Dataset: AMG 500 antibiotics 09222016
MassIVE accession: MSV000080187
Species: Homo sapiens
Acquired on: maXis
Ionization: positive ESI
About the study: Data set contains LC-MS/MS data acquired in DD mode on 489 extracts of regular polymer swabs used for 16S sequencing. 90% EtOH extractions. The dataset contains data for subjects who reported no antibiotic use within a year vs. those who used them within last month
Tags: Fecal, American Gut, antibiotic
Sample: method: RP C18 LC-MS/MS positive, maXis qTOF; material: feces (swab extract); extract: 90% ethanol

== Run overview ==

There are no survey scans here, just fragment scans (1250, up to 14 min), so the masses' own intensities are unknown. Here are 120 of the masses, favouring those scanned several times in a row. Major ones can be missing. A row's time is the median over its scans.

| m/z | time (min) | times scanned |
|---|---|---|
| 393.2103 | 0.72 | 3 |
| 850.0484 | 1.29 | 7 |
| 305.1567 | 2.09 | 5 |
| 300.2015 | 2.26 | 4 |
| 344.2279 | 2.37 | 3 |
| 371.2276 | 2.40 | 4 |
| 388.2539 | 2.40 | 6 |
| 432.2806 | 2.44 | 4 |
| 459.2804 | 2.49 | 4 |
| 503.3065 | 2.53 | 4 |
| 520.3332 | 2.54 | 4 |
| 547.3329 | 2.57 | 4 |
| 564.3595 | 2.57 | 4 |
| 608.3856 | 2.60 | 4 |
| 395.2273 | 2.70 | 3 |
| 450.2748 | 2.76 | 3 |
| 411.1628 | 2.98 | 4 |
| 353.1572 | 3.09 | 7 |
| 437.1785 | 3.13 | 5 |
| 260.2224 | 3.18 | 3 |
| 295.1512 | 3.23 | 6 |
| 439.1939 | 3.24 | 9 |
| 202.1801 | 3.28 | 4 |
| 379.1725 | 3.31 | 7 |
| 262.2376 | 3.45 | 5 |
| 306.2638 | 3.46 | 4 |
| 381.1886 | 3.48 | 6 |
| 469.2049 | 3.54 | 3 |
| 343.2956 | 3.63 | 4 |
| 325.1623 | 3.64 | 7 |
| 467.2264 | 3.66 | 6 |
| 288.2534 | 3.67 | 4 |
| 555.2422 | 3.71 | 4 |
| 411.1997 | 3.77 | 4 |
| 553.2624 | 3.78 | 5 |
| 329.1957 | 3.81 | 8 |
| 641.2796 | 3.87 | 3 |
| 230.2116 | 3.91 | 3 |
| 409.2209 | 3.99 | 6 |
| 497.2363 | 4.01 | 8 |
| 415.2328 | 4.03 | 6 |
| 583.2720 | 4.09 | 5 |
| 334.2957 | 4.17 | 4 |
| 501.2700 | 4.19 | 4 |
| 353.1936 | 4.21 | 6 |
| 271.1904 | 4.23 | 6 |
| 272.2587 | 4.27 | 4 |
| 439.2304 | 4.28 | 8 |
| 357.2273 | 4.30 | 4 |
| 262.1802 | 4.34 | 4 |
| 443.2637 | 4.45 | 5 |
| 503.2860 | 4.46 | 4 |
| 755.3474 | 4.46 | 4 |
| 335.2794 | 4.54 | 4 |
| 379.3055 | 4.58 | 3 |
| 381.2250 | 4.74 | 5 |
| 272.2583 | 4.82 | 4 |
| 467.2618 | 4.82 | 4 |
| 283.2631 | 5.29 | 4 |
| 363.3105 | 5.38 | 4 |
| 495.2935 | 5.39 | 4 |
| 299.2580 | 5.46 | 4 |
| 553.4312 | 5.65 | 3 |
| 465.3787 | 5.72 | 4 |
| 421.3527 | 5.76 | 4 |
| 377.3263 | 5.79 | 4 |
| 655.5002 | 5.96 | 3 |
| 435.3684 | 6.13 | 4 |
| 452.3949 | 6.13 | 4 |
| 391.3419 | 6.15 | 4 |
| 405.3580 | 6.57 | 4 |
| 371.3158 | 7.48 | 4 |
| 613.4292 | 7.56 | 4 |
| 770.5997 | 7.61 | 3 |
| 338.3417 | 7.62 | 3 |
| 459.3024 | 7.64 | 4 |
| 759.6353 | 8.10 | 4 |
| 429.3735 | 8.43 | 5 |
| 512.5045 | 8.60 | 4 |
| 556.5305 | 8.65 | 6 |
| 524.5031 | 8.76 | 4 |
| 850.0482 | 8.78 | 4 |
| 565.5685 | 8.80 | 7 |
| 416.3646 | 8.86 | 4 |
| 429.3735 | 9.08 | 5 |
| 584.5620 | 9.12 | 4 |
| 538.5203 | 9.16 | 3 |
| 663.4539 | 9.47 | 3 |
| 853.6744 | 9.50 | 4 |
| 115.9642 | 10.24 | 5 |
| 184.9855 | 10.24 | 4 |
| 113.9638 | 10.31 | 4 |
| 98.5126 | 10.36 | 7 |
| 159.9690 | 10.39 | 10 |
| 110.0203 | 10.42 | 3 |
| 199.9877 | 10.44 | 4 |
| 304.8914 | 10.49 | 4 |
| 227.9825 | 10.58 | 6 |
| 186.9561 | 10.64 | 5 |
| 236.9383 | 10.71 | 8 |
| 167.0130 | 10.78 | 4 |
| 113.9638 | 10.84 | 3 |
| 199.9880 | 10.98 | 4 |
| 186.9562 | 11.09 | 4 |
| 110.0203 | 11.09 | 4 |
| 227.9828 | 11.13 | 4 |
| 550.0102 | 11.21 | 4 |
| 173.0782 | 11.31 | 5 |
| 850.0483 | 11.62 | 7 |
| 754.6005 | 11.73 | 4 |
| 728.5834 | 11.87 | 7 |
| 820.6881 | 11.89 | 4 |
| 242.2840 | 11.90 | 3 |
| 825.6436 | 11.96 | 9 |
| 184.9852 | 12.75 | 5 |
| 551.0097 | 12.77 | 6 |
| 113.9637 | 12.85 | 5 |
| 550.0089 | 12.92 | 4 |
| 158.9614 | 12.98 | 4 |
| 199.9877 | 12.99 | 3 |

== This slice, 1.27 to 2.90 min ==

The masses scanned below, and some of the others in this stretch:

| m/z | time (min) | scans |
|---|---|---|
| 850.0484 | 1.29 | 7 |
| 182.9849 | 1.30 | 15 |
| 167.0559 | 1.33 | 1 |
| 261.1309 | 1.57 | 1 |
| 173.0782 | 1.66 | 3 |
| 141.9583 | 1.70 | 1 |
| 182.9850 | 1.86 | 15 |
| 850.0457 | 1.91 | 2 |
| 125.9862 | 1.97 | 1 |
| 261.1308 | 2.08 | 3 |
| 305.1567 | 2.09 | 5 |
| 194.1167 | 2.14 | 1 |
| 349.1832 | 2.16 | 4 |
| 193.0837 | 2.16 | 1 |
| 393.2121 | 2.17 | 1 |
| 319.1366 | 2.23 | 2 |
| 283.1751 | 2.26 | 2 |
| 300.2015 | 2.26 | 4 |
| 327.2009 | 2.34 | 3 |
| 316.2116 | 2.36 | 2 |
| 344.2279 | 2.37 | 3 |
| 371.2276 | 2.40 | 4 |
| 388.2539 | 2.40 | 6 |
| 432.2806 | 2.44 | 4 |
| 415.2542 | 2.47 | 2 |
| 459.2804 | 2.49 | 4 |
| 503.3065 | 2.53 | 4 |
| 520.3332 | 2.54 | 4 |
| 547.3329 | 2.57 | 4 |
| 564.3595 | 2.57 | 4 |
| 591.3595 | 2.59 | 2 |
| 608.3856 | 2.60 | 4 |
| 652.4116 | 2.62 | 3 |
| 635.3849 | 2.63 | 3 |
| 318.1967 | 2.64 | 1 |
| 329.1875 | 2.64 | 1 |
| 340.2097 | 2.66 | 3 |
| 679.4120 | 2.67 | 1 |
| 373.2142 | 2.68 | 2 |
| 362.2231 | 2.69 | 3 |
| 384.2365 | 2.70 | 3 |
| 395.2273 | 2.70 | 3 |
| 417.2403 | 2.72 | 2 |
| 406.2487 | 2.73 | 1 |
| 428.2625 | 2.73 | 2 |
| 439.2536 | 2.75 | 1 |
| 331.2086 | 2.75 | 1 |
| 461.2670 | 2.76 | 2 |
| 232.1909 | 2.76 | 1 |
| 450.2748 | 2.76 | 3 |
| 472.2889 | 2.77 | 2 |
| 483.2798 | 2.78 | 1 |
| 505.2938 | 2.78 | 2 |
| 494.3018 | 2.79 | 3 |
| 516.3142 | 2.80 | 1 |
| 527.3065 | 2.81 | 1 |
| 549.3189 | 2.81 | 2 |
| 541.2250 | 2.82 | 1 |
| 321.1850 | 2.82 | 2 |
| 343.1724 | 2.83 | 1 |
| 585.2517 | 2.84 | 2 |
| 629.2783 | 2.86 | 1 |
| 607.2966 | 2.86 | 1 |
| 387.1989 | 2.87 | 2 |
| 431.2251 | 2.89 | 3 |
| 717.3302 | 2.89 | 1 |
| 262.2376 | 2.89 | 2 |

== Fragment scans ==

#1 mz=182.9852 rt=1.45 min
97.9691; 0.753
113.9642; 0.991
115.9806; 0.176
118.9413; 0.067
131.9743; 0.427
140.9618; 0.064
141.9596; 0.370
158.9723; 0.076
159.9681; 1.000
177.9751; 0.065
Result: Likely inorganic or metal-containing ion. Estimated probability 0.80.

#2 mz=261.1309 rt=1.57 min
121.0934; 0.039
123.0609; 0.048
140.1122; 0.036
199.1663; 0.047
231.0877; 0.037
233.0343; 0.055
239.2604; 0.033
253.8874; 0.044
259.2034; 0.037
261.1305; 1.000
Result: Best ion formula, uncertain: C10H22NaO6+. This ion alone may not settle the call.

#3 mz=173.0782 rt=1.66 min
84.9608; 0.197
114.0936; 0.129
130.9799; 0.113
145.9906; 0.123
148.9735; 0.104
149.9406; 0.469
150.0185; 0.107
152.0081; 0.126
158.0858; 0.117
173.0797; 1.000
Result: Ion formula C6H14NaO4+; adduct and structure open. This ion alone may not settle the call. Much of the strong signal is not assigned to this ion.

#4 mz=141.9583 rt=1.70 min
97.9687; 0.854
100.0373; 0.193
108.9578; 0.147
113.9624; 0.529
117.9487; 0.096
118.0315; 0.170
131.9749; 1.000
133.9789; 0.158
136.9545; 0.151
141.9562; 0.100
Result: Likely inorganic or metal-containing ion. Estimated probability 0.80.

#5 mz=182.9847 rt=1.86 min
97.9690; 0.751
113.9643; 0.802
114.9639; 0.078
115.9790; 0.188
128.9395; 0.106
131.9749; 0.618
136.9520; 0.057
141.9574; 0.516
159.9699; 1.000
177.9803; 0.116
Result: Likely inorganic or metal-containing ion. Estimated probability 0.80.

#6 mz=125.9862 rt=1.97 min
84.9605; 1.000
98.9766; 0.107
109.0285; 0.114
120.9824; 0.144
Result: Likely inorganic or metal-containing ion. Estimated probability 0.80.

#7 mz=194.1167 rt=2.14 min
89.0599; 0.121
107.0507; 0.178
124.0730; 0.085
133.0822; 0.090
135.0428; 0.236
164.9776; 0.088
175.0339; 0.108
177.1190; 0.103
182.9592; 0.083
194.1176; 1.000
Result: Best ion formula, uncertain: C11H16NO2+.

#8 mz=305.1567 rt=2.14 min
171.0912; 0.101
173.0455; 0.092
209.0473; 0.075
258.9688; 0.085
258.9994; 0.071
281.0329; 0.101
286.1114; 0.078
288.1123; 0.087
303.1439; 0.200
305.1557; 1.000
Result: Best ion formula, uncertain: C12H26NaO7+. This ion alone may not settle the call.

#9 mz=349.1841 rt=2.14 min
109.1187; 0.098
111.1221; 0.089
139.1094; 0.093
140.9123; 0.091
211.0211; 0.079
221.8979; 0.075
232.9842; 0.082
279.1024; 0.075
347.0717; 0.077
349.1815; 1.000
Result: Best ion formula, uncertain: C14H30NaO8+. This ion alone may not settle the call.

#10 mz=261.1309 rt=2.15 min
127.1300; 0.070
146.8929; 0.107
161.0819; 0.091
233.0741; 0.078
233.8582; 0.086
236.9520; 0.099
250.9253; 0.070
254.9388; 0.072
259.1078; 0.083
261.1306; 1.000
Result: Best ion formula, uncertain: C10H22NaO6+. This ion alone may not settle the call.

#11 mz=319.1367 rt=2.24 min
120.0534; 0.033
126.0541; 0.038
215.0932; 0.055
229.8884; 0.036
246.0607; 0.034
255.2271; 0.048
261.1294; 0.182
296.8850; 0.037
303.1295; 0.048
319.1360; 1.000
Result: Best ion formula, uncertain: C12H24NaO8+.

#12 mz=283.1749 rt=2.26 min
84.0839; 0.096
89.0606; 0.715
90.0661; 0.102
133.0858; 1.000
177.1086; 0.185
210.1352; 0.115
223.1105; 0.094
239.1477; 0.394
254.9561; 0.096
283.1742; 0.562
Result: [M+H]+ of C12H26O7; best candidate, uncertain: Hexaethylene glycol, OCCOCCOCCOCCOCCOCCO. This scan alone may not settle the call. Estimated probability 0.54.
Assigned peaks: 89.0606 C4H9O2+ | 133.0858 C6H13O3+ | 239.1477 C10H23O6+ | 283.1742 precursor
Possible structures for C12H26O7 [M+H]+ (probability): Hexaethylene glycol, OCCOCCOCCOCCOCCOCCO, p=54% | COC(COCCOCCOCCOCCO)OC, p=3% | something else, p=43%

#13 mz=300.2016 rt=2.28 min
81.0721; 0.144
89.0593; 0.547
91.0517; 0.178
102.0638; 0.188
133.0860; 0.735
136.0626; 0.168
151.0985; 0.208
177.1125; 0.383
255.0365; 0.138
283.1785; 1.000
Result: Elutes with scan 12, and the two masses fit one molecule, C12H26O7, as [M+H]+ there and [M+NH4]+ here. The ion is then C12H30NO7+.

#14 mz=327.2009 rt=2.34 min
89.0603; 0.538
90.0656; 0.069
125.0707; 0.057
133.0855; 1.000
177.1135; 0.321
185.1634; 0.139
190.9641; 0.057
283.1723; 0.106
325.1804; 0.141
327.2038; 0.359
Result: [M+H]+ of C14H30O8; best candidate, uncertain: heptaethylene glycol, OCCOCCOCCOCCOCCOCCOCCO. Estimated probability 0.61.
Assigned peaks: 89.0603 C4H9O2+ | 133.0855 C6H13O3+ | 327.2038 precursor
Possible structures for C14H30O8 [M+H]+ (probability): heptaethylene glycol, OCCOCCOCCOCCOCCOCCOCCO, p=61% | something else, p=39%

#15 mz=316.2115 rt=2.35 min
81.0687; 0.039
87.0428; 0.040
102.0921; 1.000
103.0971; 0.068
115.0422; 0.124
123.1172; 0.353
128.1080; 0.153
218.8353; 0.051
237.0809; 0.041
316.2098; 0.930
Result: Ion C16H30NO5+, likely [M+H]+ of C16H29NO5; structure open. This scan alone may not settle the call. Estimated probability 0.74.
Assigned peaks: 102.0921 C5H12NO+ | 115.0422 C8H5N+• | 123.1172 C9H15+ | 316.2098 precursor
Possible structures for C16H29NO5 [M+H]+ (probability): COC(=O)CCC(=O)OCCN1C(C)(C)CC(O)CC1(C)C, p=23% | something else, p=77%

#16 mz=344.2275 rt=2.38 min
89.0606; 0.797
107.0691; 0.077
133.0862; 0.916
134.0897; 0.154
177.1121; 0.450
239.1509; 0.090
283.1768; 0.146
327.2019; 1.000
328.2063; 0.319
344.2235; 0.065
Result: Elutes with scan 14, and the two masses fit one molecule, C14H30O8, as [M+H]+ there and [M+NH4]+ here. [M+NH4]+ of C14H30O8; best candidate, uncertain: heptaethylene glycol, OCCOCCOCCOCCOCCOCCOCCO. Estimated probability 0.52.
Assigned peaks: 89.0606 C4H9O2+ | 107.0691 C4H11O3+ | 133.0862 C6H13O3+ | 177.1121 C8H17O4+ | 327.2019 C14H31O8+
Possible structures for C14H30O8 [M+NH4]+ (probability): heptaethylene glycol, OCCOCCOCCOCCOCCOCCOCCO, p=52% | something else, p=48%

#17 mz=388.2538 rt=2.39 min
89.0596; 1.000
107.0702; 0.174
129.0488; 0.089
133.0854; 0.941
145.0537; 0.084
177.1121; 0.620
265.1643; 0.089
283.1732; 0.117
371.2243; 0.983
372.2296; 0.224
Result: Likely Octaethylene glycol, OCCOCCOCCOCCOCCOCCOCCOCCO (C16H34O9, [M+NH4]+). This scan alone may not settle the call. Estimated probability 0.78.
Assigned peaks: 89.0596 C4H9O2+ (piece *CCOCCO) | 107.0702 C4H11O3+ (piece *OCCOCCO) | 133.0854 C6H13O3+ (piece *CCOCCOCCO) | 177.1121 C8H17O4+ (piece *CCOCCOCCOCCO) | 283.1732 C12H27O7+ (piece *OCCOCCOCCOCCOCCOCCO)
Possible structures for C16H34O9 [M+NH4]+ (probability): Octaethylene glycol, OCCOCCOCCOCCOCCOCCOCCOCCO, p=78% | something else, p=22%

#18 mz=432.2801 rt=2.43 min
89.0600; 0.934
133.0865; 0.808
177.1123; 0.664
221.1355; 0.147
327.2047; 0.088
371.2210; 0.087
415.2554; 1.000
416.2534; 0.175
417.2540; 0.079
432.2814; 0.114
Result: Likely Nonaethylene glycol, OCCOCCOCCOCCOCCOCCOCCOCCOCCO (C18H38O10, [M+NH4]+). Estimated probability 0.84.
Assigned peaks: 89.0600 C4H9O2+ (piece *CCOCCO) | 133.0865 C6H13O3+ (piece *CCOCCOCCO) | 177.1123 C8H17O4+ (piece *CCOCCOCCOCCO) | 415.2554 C18H39O10+ | 432.2814 precursor
Possible structures for C18H38O10 [M+NH4]+ (probability): Nonaethylene glycol, OCCOCCOCCOCCOCCOCCOCCOCCOCCO, p=84% | something else, p=16%

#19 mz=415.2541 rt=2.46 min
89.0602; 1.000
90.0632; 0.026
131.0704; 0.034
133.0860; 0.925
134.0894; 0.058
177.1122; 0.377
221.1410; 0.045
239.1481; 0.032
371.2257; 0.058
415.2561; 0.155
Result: Appears at about the same time as scan 18, and together they fit one molecule, C18H38O10, as [M+NH4]+ there and [M+H]+ here. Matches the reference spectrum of Nonaethylene glycol. Formula C18H38O10, ion [M+H]+, structure OCCOCCOCCOCCOCCOCCOCCOCCOCCO.
Assigned peaks: 89.0602 C4H9O2+ (piece *CCOCCO) | 131.0704 C6H11O3+ | 133.0860 C6H13O3+ (piece *CCOCCOCCO) | 177.1122 C8H17O4+ (piece *CCOCCOCCOCCO) | 239.1481 C10H23O6+ (piece *OCCOCCOCCOCCOCCO) | 371.2257 C16H35O9+ | 415.2561 precursor

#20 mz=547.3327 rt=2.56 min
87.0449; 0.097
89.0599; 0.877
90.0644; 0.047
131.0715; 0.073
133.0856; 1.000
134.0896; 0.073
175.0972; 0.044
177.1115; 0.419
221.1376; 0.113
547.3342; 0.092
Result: Likely dodecaethylene glycol, OCCOCCOCCOCCOCCOCCOCCOCCOCCOCCOCCOCCO (C24H50O13, [M+H]+). Estimated probability 0.71.
Assigned peaks: 87.0449 C4H7O2+ | 89.0599 C4H9O2+ (piece *CCOCCO) | 133.0856 C6H13O3+ (piece *CCOCCOCCO) | 175.0972 C8H15O4+ | 177.1115 C8H17O4+ (piece *CCOCCOCCOCCO) | 221.1376 C10H21O5+ (piece *CCOCCOCCOCCOCCO) | 547.3342 precursor
Possible structures for C24H50O13 [M+H]+ (probability): dodecaethylene glycol, OCCOCCOCCOCCOCCOCCOCCOCCOCCOCCOCCOCCO, p=71% | something else, p=29%

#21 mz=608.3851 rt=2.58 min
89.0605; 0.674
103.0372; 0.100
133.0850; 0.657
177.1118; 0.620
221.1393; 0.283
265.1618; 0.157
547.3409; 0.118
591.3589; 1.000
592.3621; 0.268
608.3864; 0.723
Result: Likely HO-PEG13-OH, OCCOCCOCCOCCOCCOCCOCCOCCOCCOCCOCCOCCOCCO (C26H54O14, [M+NH4]+). Estimated probability 0.84.
Assigned peaks: 89.0605 C4H9O2+ (piece *CCOCCO) | 133.0850 C6H13O3+ (piece *CCOCCOCCO) | 177.1118 C8H17O4+ (piece *CCOCCOCCOCCO) | 221.1393 C10H21O5+ (piece *CCOCCOCCOCCOCCO) | 591.3589 C26H55O14+ | 608.3864 precursor
Possible structures for C26H54O14 [M+NH4]+ (probability): HO-PEG13-OH, OCCOCCOCCOCCOCCOCCOCCOCCOCCOCCOCCOCCOCCO, p=84% | something else, p=16%

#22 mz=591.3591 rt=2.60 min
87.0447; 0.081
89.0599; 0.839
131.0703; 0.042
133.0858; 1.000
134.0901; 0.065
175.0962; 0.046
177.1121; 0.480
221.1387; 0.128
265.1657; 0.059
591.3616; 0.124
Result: Appears at about the same time as scan 21, and together they fit one molecule, C26H54O14, as [M+NH4]+ there and [M+H]+ here. C26H54O14, seen as [M+H]+. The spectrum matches HO-PEG13-OH, O(CCOCCOCCOCCOCCO)CCOCCOCCOCCOCCOCCOCCOCCO (MSI level 2).
Assigned peaks: 87.0447 C4H7O2+ | 89.0599 C4H9O2+ (piece *CCOCCO) | 131.0703 C6H11O3+ | 133.0858 C6H13O3+ (piece *CCOCCOCCO) | 175.0962 C8H15O4+ | 177.1121 C8H17O4+ (piece *CCOCCOCCOCCO) | 221.1387 C10H21O5+ (piece *CCOCCOCCOCCOCCO) | 265.1657 C12H25O6+ (piece *CCOCCOCCOCCOCCOCCO) | 591.3616 precursor

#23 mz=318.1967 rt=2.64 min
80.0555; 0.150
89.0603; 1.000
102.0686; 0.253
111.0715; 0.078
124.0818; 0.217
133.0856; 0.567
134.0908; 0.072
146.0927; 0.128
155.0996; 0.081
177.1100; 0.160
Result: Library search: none. No confident formula. By mass alone: 89.0603 C4H9O2+.

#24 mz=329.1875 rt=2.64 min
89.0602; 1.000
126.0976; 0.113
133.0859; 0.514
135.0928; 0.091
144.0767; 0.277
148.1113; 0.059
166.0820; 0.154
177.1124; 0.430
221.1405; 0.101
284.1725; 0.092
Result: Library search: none. No confident formula. By mass alone: 148.1113 C10H14N+, 89.0602 C4H9O2+.

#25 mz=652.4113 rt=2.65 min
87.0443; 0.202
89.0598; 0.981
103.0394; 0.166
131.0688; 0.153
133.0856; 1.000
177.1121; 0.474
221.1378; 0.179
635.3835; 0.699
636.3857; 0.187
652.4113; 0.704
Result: C28H58O15, [M+NH4]+: HO-PEG14-OH or an isomer (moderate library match). C(COCCOCCOCCO)OCCOCCOCCOCCOCCOCCOCCOCCOCCOCCO.
Assigned peaks: 87.0443 C4H7O2+ | 89.0598 C4H9O2+ | 133.0856 C6H13O3+ | 177.1121 C8H17O4+ | 221.1378 C10H21O5+ | 652.4113 precursor

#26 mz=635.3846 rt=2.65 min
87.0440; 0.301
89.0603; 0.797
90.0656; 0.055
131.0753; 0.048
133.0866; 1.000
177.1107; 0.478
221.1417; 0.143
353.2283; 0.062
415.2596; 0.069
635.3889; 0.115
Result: Appears at about the same time as scan 25, and the two masses fit one molecule, C28H58O15, as [M+NH4]+ there and [M+H]+ here. [M+H]+ of C28H58O15; best candidate, uncertain: HO-PEG14-OH, OCCOCCOCCOCCOCCOCCOCCOCCOCCOCCOCCOCCOCCOCCO. This scan alone may not settle the call. Estimated probability 0.63.
Assigned peaks: 87.0440 C4H7O2+ | 89.0603 C4H9O2+ | 133.0866 C6H13O3+ | 635.3889 precursor
Possible structures for C28H58O15 [M+H]+ (probability): HO-PEG14-OH, OCCOCCOCCOCCOCCOCCOCCOCCOCCOCCOCCOCCOCCOCCO, p=63% | something else, p=37%

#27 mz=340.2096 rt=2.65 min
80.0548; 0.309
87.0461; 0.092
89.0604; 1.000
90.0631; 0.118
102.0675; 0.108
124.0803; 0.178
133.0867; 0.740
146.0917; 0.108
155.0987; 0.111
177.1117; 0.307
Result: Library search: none. No confident formula. By mass alone: 146.0917 C5H12N3O2+, 133.0867 C6H13O3+, 89.0604 C4H9O2+.

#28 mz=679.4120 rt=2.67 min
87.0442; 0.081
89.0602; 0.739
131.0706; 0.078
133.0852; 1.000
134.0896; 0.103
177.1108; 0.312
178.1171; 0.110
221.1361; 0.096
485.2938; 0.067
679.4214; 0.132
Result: [M+H]+ of C30H62O16; best candidate, uncertain: HO-PEG15-OH, OCCOCCOCCOCCOCCOCCOCCOCCOCCOCCOCCOCCOCCOCCOCCO. Estimated probability 0.66.
Assigned peaks: 87.0442 C4H7O2+ | 89.0602 C4H9O2+ | 131.0706 C6H11O3+ | 133.0852 C6H13O3+ | 485.2938 C22H45O11+
Possible structures for C30H62O16 [M+H]+ (probability): HO-PEG15-OH, OCCOCCOCCOCCOCCOCCOCCOCCOCCOCCOCCOCCOCCOCCOCCO, p=66% | something else, p=34%

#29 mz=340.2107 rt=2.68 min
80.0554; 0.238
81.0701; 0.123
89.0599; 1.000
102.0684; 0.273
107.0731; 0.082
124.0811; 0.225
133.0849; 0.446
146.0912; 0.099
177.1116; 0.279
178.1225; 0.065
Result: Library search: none. Tentative formulas, best first: C18H30NO5+, score 0.31. By mass alone: 89.0599 C4H9O2+, 81.0701 C6H9+.

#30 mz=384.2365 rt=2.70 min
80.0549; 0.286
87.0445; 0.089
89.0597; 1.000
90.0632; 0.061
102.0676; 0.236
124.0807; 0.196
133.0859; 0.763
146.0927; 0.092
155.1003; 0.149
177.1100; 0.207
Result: Best ion formula, uncertain: C20H34NO6+. This scan alone may not settle the call. Estimated probability 0.60.
Assigned peaks: 87.0445 C4H7O2+ | 89.0597 C4H9O2+ | 133.0859 C6H13O3+

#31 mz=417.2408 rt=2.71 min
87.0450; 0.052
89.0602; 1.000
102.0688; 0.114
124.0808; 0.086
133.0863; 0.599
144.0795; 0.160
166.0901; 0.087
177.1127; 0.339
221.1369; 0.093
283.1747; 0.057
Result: Likely magnesium adduct ion: MgC13H37N4O9+. Estimated probability 0.59.

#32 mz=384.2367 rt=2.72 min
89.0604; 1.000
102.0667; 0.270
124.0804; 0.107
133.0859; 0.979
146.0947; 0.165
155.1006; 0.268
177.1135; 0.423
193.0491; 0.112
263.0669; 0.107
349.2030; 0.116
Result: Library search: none. Tentative formulas, best first: C20H34NO6+, score 0.32. By mass alone: 89.0604 C4H9O2+.

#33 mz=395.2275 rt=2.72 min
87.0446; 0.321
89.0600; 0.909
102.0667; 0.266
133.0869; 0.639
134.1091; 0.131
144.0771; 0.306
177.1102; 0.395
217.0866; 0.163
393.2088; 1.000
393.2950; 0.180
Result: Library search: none. No confident formula. By mass alone: 133.0869 C6H13O3+, 89.0600 C4H9O2+, 87.0446 C4H7O2+.

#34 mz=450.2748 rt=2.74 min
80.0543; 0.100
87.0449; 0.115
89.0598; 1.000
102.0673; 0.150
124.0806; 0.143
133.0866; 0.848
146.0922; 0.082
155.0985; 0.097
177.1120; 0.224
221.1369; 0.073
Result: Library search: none. No confident formula. By mass alone: 133.0866 C6H13O3+, 89.0598 C4H9O2+, 87.0449 C4H7O2+.

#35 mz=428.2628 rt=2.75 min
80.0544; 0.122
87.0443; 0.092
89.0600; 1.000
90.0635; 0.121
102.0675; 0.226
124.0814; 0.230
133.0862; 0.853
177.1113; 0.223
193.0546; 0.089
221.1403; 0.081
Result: Best ion formula, uncertain: C22H38NO7+. This scan alone may not settle the call. Estimated probability 0.69.
Assigned peaks: 87.0443 C4H7O2+ | 89.0600 C4H9O2+ | 133.0862 C6H13O3+ | 177.1113 C8H17O4+

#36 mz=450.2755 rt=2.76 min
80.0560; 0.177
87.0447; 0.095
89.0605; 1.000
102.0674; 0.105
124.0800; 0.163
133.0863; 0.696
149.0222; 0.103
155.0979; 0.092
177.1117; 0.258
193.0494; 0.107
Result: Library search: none. No confident formula. By mass alone: 133.0863 C6H13O3+, 89.0605 C4H9O2+, 87.0447 C4H7O2+.

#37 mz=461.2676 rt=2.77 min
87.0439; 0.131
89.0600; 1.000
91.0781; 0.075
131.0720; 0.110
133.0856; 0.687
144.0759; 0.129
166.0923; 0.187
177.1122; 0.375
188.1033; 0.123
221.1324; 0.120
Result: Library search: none. No confident formula. By mass alone: 144.0759 C5H10N3O2+, 89.0600 C4H9O2+, 87.0439 C4H7O2+.

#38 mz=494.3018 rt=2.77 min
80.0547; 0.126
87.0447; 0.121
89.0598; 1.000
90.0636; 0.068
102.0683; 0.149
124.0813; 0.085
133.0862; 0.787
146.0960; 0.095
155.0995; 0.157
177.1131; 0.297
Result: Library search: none. No confident formula. By mass alone: 146.0960 C10H12N+, 133.0862 C6H13O3+, 89.0598 C4H9O2+, 87.0447 C4H7O2+.

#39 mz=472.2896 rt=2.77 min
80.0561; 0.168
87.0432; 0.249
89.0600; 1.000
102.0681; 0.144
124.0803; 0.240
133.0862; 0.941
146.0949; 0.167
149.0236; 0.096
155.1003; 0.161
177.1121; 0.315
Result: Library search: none. Tentative formulas, best first: C24H42NO8+, score 0.26. By mass alone: 133.0862 C6H13O3+, 89.0600 C4H9O2+, 87.0432 C4H7O2+.

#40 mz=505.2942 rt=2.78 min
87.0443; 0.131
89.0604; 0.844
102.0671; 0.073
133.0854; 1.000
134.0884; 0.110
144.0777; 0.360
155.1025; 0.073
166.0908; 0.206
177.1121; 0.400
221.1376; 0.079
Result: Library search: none. No confident formula. By mass alone: 89.0604 C4H9O2+, 87.0443 C4H7O2+.

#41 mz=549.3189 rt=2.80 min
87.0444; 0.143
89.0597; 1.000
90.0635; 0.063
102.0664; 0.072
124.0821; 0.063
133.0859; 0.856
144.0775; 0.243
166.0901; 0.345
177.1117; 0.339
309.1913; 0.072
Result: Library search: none. No confident formula. By mass alone: 89.0597 C4H9O2+, 87.0444 C4H7O2+.

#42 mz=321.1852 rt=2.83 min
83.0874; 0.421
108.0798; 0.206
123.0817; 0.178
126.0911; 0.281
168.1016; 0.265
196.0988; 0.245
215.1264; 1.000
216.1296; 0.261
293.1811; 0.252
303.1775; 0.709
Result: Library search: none. No confident formula.

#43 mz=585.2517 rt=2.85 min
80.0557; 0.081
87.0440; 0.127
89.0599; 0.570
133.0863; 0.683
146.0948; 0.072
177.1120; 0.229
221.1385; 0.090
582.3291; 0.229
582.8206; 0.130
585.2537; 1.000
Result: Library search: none. No confident formula. By mass alone: 133.0863 C6H13O3+, 89.0599 C4H9O2+, 87.0440 C4H7O2+.

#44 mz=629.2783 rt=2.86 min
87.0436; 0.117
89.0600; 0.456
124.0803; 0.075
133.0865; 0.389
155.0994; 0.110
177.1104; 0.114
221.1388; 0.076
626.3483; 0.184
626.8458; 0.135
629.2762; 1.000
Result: Ion C28H46NaO14+, likely [M+Na]+ of C28H46O14; structure open. Estimated probability 0.92. Class: Benzene and substituted derivatives. This ion alone may not settle the call.
Assigned peaks: 87.0436 C4H7O2+ | 89.0600 C4H9O2+ | 133.0865 C6H13O3+ | 221.1388 C10H21O5+ | 629.2762 precursor

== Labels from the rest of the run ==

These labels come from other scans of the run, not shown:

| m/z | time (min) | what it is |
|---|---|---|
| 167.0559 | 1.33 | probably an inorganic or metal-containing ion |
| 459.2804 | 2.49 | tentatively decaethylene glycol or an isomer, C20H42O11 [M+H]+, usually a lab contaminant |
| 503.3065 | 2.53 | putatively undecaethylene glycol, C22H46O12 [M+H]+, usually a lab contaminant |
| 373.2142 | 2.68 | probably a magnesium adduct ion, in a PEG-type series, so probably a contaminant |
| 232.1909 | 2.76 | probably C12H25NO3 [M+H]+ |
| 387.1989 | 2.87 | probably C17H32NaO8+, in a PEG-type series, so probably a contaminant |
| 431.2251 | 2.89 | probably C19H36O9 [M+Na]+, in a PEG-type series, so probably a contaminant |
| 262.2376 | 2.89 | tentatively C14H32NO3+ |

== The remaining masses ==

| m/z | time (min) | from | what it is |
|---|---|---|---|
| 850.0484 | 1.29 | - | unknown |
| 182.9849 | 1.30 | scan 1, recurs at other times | probably an inorganic or metal-containing ion (perhaps background, or a peak's tail) |
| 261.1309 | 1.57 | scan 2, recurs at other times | tentatively C10H22NaO6+ (perhaps background, or a peak's tail) |
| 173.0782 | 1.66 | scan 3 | probably C6H14NaO4+ (the spectrum may be mixed) |
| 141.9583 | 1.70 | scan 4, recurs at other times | probably an inorganic or metal-containing ion (perhaps background, or a peak's tail) |
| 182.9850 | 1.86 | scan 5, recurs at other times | probably an inorganic or metal-containing ion (perhaps background, or a peak's tail) |
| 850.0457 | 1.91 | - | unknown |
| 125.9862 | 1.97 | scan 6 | probably an inorganic or metal-containing ion |
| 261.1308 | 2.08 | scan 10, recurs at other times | tentatively C10H22NaO6+ (perhaps background, or a peak's tail) |
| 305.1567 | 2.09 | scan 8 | tentatively C12H26NaO7+ |
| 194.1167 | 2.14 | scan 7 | tentatively C11H16NO2+ |
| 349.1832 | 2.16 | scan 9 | tentatively C14H30NaO8+ |
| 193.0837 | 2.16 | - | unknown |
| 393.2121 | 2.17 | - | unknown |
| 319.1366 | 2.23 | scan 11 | tentatively C12H24NaO8+ |
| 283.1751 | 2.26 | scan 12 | tentatively Hexaethylene glycol, C12H26O7 [M+H]+, usually a lab contaminant |
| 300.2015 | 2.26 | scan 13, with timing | probably [M+NH4]+ of the molecule that gives 283.1751 (tentatively Hexaethylene glycol), usually a lab contaminant |
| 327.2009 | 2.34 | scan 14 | tentatively heptaethylene glycol, C14H30O8 [M+H]+, usually a lab contaminant |
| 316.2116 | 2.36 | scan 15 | probably C16H29NO5 [M+H]+ |
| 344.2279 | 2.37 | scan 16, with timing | probably [M+NH4]+ of the molecule that gives 327.2009 (tentatively heptaethylene glycol), usually a lab contaminant |
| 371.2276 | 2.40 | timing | probably [M+H]+ of the molecule that gives 388.2539 (likely Octaethylene glycol), usually a lab contaminant |
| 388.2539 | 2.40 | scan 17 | likely Octaethylene glycol, C16H34O9 [M+NH4]+, usually a lab contaminant |
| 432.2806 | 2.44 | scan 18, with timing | probably [M+NH4]+ of the molecule that gives 415.2542 (putatively Nonaethylene glycol), usually a lab contaminant |
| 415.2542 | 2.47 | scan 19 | putatively Nonaethylene glycol, C18H38O10 [M+H]+, usually a lab contaminant |
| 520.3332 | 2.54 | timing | probably [M+NH4]+ of the molecule that gives 503.3065 (putatively undecaethylene glycol), usually a lab contaminant |
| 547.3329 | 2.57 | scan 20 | likely dodecaethylene glycol, C24H50O13 [M+H]+, usually a lab contaminant |
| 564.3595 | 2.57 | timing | probably [M+NH4]+ of the molecule that gives 547.3329 (likely dodecaethylene glycol), usually a lab contaminant |
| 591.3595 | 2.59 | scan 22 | putatively HO-PEG13-OH, C26H54O14 [M+H]+, usually a lab contaminant |
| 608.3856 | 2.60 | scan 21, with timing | probably [M+NH4]+ of the molecule that gives 591.3595 (putatively HO-PEG13-OH), usually a lab contaminant |
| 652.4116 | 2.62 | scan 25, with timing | probably [M+NH4]+ of the molecule that gives 635.3849 (tentatively HO-PEG14-OH), usually a lab contaminant |
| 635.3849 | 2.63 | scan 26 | tentatively HO-PEG14-OH, C28H58O15 [M+H]+, usually a lab contaminant |
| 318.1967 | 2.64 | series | likely an ethoxylated polymer, one of a series with steps of C2H4O |
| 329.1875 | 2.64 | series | likely an ethoxylated polymer, one of a series with steps of C2H4O |
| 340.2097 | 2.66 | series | likely an ethoxylated polymer, one of a series with steps of C2H4O |
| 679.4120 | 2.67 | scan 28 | tentatively HO-PEG15-OH, C30H62O16 [M+H]+, usually a lab contaminant |
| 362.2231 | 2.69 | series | likely an ethoxylated polymer, one of a series with steps of C2H4O |
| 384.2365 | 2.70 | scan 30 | tentatively C20H34NO6+, in a PEG-type series, so probably a contaminant |
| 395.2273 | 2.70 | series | likely an ethoxylated polymer, one of a series with steps of C2H4O |
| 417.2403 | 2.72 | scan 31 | probably a magnesium adduct ion, in a PEG-type series, so probably a contaminant |
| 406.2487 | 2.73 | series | likely an ethoxylated polymer, one of a series with steps of C2H4O |
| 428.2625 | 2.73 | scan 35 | tentatively C22H38NO7+, in a PEG-type series, so probably a contaminant |
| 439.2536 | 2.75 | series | likely an ethoxylated polymer, one of a series with steps of C2H4O |
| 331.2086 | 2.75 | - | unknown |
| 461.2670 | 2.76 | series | likely an ethoxylated polymer, one of a series with steps of C2H4O |
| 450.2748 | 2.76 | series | likely an ethoxylated polymer, one of a series with steps of C2H4O |
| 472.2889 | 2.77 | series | likely an ethoxylated polymer, one of a series with steps of C2H4O |
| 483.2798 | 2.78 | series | likely an ethoxylated polymer, one of a series with steps of C2H4O |
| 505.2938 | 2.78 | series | likely an ethoxylated polymer, one of a series with steps of C2H4O |
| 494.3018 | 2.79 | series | likely an ethoxylated polymer, one of a series with steps of C2H4O |
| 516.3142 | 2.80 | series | likely an ethoxylated polymer, one of a series with steps of C2H4O |
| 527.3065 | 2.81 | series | likely an ethoxylated polymer, one of a series with steps of C2H4O |
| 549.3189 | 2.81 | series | likely an ethoxylated polymer, one of a series with steps of C2H4O |
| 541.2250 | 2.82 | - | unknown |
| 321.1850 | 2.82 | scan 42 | unknown |
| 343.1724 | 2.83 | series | likely an ethoxylated polymer, one of a series with steps of C2H4O |
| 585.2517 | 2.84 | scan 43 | unknown |
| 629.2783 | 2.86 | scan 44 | probably C28H46O14 [M+Na]+ |
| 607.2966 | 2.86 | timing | probably [M+H]+ of the molecule that gives 629.2783 (C28H46O14) |
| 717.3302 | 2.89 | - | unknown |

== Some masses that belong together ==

- At 2.26 min, 2 masses probably come from one molecule, tentatively Hexaethylene glycol (C12H26O7), usually a lab contaminant: 283.1751 [M+H]+ and 300.2015 [M+NH4]+.
- At 2.34 min, 2 masses probably come from one molecule, tentatively heptaethylene glycol (C14H30O8), usually a lab contaminant: 327.2009 [M+H]+ and 344.2279 [M+NH4]+.
- At 2.40 min, 2 masses probably come from one molecule, likely Octaethylene glycol (C16H34O9), usually a lab contaminant: 388.2539 [M+NH4]+ and 371.2276 [M+H]+.
- At 2.47 min, 2 masses probably come from one molecule, putatively Nonaethylene glycol (C18H38O10), usually a lab contaminant: 415.2542 [M+H]+ and 432.2806 [M+NH4]+.
- At 2.53 min, 2 masses probably come from one molecule, putatively undecaethylene glycol (C22H46O12), usually a lab contaminant: 503.3065 [M+H]+ and 520.3332 [M+NH4]+.
- At 2.57 min, 2 masses probably come from one molecule, likely dodecaethylene glycol (C24H50O13), usually a lab contaminant: 547.3329 [M+H]+ and 564.3595 [M+NH4]+.
- At 2.59 min, 2 masses probably come from one molecule, putatively HO-PEG13-OH (C26H54O14), usually a lab contaminant: 591.3595 [M+H]+ and 608.3856 [M+NH4]+.
- At 2.63 min, 2 masses probably come from one molecule, tentatively HO-PEG14-OH (C28H58O15), usually a lab contaminant: 635.3849 [M+H]+ and 652.4116 [M+NH4]+.
- At 2.86 min, 2 masses probably come from one molecule, C28H46O14: 629.2783 [M+Na]+ and 607.2966 [M+H]+.